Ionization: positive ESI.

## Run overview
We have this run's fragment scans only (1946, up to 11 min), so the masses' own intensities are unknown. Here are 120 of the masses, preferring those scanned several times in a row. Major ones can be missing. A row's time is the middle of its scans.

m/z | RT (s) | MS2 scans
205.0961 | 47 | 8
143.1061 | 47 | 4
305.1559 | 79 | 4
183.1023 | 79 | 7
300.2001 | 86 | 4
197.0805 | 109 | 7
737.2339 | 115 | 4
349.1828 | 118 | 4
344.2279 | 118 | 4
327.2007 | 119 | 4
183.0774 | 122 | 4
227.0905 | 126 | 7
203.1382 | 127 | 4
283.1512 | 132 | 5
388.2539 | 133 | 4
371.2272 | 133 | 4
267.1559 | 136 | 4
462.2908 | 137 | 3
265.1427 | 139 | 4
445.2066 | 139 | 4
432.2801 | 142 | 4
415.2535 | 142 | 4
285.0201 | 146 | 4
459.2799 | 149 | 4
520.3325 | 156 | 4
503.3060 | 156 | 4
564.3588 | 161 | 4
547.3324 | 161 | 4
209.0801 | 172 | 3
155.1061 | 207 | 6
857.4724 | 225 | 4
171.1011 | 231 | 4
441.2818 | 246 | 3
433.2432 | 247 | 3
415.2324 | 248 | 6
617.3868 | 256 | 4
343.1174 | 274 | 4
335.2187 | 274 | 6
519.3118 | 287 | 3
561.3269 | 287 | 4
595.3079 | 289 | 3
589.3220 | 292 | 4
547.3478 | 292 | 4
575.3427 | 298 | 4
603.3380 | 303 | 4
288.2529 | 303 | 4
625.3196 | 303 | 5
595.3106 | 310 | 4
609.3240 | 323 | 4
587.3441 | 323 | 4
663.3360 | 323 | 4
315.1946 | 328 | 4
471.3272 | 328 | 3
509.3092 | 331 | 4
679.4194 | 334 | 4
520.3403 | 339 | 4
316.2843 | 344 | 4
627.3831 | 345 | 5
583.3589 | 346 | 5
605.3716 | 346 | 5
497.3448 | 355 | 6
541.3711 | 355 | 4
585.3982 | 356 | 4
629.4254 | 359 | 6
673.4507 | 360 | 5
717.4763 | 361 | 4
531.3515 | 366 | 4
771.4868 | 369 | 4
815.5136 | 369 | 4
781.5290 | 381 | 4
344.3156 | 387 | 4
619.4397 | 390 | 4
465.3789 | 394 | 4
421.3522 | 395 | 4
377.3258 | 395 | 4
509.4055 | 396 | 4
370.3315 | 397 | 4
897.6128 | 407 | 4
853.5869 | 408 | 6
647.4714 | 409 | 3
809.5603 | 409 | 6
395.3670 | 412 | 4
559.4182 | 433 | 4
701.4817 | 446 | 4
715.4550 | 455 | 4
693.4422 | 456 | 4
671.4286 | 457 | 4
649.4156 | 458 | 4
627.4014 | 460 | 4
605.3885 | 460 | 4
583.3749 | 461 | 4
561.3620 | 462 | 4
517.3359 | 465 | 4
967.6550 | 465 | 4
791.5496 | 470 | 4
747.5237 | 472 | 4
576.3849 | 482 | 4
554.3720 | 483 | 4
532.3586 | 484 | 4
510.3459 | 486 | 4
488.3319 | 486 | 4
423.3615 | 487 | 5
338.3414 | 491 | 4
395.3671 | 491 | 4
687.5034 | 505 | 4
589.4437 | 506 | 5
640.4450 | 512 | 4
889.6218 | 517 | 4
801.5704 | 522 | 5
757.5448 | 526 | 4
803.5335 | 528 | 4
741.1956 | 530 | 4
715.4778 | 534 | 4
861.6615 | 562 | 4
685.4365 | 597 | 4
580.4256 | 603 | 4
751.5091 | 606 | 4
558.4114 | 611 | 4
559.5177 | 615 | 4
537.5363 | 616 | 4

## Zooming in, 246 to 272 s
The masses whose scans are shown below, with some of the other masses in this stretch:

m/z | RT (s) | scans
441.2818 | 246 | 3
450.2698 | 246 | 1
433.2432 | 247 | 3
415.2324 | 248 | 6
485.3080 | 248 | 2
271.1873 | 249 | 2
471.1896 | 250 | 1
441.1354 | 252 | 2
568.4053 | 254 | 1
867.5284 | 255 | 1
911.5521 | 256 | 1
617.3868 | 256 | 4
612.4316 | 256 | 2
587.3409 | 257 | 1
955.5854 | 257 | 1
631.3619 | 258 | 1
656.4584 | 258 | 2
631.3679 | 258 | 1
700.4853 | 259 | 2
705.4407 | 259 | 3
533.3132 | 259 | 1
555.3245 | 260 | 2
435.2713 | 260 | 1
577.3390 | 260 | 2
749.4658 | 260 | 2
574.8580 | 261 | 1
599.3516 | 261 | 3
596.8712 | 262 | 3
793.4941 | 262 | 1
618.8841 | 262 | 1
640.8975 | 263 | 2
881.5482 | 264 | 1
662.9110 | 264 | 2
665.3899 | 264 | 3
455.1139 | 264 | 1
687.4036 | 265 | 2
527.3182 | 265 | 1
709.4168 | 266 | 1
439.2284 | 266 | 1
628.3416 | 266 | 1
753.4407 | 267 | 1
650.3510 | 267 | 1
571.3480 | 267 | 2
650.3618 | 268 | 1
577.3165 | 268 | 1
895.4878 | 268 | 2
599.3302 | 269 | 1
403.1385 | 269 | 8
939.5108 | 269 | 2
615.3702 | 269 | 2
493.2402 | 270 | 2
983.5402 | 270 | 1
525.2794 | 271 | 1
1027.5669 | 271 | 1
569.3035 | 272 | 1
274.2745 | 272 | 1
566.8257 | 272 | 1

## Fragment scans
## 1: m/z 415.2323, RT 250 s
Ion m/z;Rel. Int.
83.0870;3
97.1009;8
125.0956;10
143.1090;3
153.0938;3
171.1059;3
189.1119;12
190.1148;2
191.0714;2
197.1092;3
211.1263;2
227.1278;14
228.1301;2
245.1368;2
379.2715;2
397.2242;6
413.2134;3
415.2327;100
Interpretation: Ion formula probably C21H35O8+. This ion alone may not settle the call. (p = 0.72).
Assigned peaks: 97.1009: C7H13+; 125.0956: C8H13O+; 189.1119: C9H17O4+; 227.1278: C12H19O4+; 245.1368: C12H21O5+; 415.2327: precursor

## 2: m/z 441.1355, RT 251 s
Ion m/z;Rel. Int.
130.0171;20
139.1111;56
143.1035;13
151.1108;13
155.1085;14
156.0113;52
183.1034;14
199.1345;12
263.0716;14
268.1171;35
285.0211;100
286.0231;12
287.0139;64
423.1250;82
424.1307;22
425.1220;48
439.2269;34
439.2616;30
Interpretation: Ion formula probably C19H26ClN4O4S+. (p = 0.61).
Assigned peaks: 130.0171: C4H5ClN3+; 139.1111: C9H15O+; 151.1108: C10H15O+; 156.0113: C6H6NO2S+; 183.1034: C13H13N+•; 199.1345: C14H17N+•; 285.0211: C12H12ClNO3S+•; 287.0139: C12H12ClO4S+; 423.1250: C19H24ClN4O3S+ (loss of H2O)

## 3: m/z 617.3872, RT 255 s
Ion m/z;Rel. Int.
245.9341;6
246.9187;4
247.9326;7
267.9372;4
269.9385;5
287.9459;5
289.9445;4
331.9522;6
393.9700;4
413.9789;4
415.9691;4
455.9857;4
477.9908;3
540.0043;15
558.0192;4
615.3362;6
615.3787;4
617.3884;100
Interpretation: Ion formula probably C30H58NaO11+. This scan alone may not settle the call.

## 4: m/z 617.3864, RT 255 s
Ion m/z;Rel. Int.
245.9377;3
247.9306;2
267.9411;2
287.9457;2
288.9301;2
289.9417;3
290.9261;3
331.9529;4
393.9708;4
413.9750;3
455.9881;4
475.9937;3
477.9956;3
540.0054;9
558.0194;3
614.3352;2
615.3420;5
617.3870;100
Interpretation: Ion formula probably C30H58NaO11+. This scan alone may not settle the call.

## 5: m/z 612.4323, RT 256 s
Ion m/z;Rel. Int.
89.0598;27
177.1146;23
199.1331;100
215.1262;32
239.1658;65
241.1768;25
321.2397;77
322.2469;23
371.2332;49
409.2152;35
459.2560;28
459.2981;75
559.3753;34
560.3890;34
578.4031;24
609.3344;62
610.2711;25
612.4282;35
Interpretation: Ion formula probably C30H62NO11+. This ion alone may not settle the call.

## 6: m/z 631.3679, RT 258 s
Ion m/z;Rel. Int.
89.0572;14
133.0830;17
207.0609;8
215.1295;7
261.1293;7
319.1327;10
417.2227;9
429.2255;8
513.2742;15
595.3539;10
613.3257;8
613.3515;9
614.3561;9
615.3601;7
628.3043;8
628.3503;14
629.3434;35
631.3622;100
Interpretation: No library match. Formula: undetermined.

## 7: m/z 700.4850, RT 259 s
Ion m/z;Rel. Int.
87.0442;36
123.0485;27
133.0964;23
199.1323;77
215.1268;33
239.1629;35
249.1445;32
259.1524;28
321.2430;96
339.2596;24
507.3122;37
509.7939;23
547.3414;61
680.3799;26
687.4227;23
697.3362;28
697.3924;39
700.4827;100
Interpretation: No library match. Formula: undetermined. By mass alone: 133.0964 C5H13N2O2+, 87.0442 C4H7O2+.

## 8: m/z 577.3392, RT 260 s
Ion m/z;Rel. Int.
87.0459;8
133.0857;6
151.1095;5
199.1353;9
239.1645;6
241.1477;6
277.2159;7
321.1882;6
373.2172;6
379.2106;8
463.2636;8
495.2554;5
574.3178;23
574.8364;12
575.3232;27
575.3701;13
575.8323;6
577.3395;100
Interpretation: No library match. Formula: undetermined. By mass alone: 133.0857 C6H13O3+. Commonly read as 133.0857 (polyethylene glycol unit), though other structures fit.

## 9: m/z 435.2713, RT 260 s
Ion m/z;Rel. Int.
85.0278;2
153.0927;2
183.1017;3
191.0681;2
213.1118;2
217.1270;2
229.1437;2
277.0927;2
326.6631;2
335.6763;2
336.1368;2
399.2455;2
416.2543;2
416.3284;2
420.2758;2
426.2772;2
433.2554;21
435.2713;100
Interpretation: Ion formula probably C23H40NaO6+.

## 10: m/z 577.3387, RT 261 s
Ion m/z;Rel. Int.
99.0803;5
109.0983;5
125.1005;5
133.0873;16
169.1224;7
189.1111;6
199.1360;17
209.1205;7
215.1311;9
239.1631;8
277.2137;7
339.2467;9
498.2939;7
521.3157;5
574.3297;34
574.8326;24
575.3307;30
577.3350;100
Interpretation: Ion formula probably C32H49O9+. This scan alone may not settle the call.

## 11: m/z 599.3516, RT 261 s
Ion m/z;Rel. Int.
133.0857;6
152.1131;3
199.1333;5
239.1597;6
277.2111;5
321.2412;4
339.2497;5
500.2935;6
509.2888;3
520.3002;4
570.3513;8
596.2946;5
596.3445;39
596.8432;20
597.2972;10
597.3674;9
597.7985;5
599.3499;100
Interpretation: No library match. Formula: undetermined. By mass alone: 133.0857 C6H13O3+. Commonly read as 133.0857 (polyethylene glycol unit), though other structures fit.

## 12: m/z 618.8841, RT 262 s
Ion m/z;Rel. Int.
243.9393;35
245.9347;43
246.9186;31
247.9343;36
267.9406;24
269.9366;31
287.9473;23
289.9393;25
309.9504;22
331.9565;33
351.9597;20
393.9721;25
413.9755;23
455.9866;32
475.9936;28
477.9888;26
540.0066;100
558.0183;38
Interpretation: Reads as inorganic or metal-containing ion. (p = 0.80)

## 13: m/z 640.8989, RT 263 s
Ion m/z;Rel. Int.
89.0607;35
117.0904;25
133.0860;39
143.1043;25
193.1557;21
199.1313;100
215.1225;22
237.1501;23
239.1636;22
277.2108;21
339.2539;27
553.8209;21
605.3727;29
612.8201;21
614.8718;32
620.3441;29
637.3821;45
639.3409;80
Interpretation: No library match. Formula: undetermined. By mass alone: 133.0860 C6H13O3+, 117.0904 C6H13O2+. Commonly read as 133.0860 (polyethylene glycol unit), though other structures fit.

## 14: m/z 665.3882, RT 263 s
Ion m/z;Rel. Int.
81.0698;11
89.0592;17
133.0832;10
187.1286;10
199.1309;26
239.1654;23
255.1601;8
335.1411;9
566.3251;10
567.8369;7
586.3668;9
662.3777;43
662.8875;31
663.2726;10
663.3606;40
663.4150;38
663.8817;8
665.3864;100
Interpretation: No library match. Formula: undetermined. By mass alone: 89.0592 C4H9O2+, 81.0698 C6H9+. Commonly read as 89.0592 (polyethylene glycol unit), though other structures fit.

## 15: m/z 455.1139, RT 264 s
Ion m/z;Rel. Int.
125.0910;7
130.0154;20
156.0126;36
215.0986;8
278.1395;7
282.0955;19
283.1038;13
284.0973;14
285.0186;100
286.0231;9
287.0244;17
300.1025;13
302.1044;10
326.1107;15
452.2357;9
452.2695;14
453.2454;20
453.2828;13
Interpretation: Ion C19H24ClN4O5S+, likely [M+H]+ of C19H23ClN4O5S; structure open. This scan alone may not settle the call. (p = 0.75).
Assigned peaks: 130.0154: C4H5ClN3+; 282.0955: C11H14N4O5+•; 284.0973: C13H19ClN3S+; 285.0186: C10H10ClN4O2S+
Ranked candidates for C19H23ClN4O5S [M+H]+: O=C(O)CCCCCCCC(=O)Nc1ccc(S(=O)(=O)Nc2ccc(Cl)nn2)cc1 (in silico) 0.13; something else 0.87

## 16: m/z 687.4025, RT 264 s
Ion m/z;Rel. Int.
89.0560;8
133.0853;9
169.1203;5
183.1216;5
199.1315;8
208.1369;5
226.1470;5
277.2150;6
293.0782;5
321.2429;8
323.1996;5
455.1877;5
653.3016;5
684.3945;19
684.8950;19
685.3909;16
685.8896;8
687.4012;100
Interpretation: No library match. Formula: undetermined. By mass alone: 133.0853 C6H13O3+. Commonly read as 133.0853 (polyethylene glycol unit), though other structures fit.

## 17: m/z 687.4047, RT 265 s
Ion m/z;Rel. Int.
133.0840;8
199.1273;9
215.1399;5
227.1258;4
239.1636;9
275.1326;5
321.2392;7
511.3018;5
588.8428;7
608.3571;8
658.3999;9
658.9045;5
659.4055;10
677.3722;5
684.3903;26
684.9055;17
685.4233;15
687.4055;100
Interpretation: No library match. Formula: undetermined.

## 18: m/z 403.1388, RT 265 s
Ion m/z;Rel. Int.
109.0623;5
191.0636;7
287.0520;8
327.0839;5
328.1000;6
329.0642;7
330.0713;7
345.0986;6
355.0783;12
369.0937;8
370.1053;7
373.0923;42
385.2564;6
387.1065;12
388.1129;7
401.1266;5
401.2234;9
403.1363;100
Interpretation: Ion C21H23O8+, likely [M+H]+ of C21H22O8; structure open.

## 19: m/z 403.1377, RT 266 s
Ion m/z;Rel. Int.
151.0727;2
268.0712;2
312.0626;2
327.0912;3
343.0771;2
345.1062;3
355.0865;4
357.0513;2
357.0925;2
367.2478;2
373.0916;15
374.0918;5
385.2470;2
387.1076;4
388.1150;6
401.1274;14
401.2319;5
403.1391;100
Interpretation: Ion C21H23O8+, likely [M+H]+ of C21H22O8; structure open.

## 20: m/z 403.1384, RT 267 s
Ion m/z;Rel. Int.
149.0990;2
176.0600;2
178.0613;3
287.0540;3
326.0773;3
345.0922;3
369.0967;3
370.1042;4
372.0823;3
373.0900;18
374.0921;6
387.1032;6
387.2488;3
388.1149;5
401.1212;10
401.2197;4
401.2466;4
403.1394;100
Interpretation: Ion formula C21H23O8+; adduct and structure open.

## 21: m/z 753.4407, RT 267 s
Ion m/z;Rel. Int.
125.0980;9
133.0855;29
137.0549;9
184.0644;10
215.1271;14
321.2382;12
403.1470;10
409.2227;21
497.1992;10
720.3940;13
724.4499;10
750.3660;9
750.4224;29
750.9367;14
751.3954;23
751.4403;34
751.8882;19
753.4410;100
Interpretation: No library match. Formula: undetermined. By mass alone: 133.0855 C6H13O3+. Commonly read as 133.0855 (polyethylene glycol unit), though other structures fit.

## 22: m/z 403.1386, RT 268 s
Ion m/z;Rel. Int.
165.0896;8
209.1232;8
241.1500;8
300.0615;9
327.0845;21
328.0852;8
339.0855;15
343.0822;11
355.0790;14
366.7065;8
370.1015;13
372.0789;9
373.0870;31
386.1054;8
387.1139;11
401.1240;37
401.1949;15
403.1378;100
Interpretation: Ion formula probably C21H23O8+.

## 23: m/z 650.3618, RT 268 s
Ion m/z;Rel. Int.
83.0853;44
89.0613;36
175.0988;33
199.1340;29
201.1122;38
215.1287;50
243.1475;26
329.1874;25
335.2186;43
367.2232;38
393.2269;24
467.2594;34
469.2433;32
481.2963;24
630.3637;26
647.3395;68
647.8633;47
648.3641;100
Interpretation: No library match. Formula: undetermined. By mass alone: 83.0853 C6H11+.

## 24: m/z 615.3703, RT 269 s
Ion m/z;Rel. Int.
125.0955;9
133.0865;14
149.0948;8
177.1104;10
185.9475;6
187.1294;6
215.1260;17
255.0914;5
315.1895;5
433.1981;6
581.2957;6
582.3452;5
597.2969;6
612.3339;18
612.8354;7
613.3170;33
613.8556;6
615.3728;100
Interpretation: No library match. Formula: undetermined. By mass alone: 125.0955 C8H13O+.

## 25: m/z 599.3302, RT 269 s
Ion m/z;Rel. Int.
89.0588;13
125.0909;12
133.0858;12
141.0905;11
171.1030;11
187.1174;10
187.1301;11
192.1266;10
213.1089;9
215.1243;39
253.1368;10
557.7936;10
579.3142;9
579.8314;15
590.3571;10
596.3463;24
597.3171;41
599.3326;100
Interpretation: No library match. Formula: undetermined. By mass alone: 141.0905 C8H13O2+, 133.0858 C6H13O3+, 89.0588 C4H9O2+. Commonly read as 133.0858 (polyethylene glycol unit), 89.0588 (polyethylene glycol unit), though other structures fit.

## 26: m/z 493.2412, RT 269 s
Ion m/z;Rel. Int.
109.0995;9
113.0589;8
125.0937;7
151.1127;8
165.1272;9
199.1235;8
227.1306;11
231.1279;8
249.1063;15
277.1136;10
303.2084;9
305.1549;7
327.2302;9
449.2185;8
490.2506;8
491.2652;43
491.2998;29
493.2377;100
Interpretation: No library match. Formula: undetermined. By mass alone: 165.1272 C11H17O+.

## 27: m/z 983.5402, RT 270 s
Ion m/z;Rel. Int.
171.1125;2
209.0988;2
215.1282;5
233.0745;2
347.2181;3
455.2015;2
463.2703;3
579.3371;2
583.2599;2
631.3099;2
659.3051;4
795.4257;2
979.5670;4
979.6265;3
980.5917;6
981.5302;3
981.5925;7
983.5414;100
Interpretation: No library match. Formula: undetermined. By mass alone: 171.1125 C8H15N2O2+.

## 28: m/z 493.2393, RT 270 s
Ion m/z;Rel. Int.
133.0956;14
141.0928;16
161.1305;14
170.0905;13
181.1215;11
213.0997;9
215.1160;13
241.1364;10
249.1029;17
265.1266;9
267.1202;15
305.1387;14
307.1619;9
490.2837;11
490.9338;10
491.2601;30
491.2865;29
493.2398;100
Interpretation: Ion formula probably C24H38NaO9+. This ion alone may not settle the call.

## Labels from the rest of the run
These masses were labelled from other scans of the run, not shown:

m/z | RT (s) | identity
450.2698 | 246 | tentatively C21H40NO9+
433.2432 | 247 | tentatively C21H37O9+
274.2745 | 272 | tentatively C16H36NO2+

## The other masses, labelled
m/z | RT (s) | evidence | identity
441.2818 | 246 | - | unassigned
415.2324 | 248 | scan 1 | tentatively C21H35O8+
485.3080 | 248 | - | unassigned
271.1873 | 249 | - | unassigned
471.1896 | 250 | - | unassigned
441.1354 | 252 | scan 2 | tentatively C19H26ClN4O4S+
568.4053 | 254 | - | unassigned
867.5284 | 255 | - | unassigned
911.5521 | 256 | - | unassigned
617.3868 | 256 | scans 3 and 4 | tentatively C30H58NaO11+
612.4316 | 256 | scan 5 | tentatively C30H62NO11+
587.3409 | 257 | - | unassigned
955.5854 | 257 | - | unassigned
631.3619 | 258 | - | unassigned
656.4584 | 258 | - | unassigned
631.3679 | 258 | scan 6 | unassigned
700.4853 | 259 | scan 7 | unassigned
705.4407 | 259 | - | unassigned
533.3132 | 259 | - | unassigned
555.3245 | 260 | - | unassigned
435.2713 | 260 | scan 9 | tentatively C23H40NaO6+
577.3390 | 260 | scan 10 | tentatively C32H49O9+
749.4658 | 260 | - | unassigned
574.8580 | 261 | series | likely an ethoxylated polymer, one of a series 44.026 Da apart in neutral mass
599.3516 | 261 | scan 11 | unassigned
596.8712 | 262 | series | likely an ethoxylated polymer, one of a series 44.026 Da apart in neutral mass
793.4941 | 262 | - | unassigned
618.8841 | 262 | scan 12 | probably an inorganic or metal-containing ion, in a PEG-type series, so probably a contaminant
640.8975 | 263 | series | likely an ethoxylated polymer, one of a series 44.026 Da apart in neutral mass
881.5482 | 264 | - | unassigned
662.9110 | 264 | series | likely an ethoxylated polymer, one of a series 44.026 Da apart in neutral mass
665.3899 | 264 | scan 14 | unassigned
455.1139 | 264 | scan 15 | probably C19H23ClN4O5S [M+H]+
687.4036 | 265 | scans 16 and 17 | unassigned
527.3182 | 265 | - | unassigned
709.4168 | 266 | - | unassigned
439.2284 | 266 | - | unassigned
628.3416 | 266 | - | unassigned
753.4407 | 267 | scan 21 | unassigned
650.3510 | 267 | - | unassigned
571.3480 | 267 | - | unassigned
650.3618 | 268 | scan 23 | unassigned
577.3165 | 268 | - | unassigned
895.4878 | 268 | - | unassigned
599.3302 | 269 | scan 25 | unassigned
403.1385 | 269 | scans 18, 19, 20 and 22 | probably C21H22O8 [M+H]+
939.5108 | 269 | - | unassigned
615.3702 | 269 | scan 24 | unassigned
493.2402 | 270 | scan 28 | tentatively C24H38NaO9+
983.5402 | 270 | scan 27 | unassigned
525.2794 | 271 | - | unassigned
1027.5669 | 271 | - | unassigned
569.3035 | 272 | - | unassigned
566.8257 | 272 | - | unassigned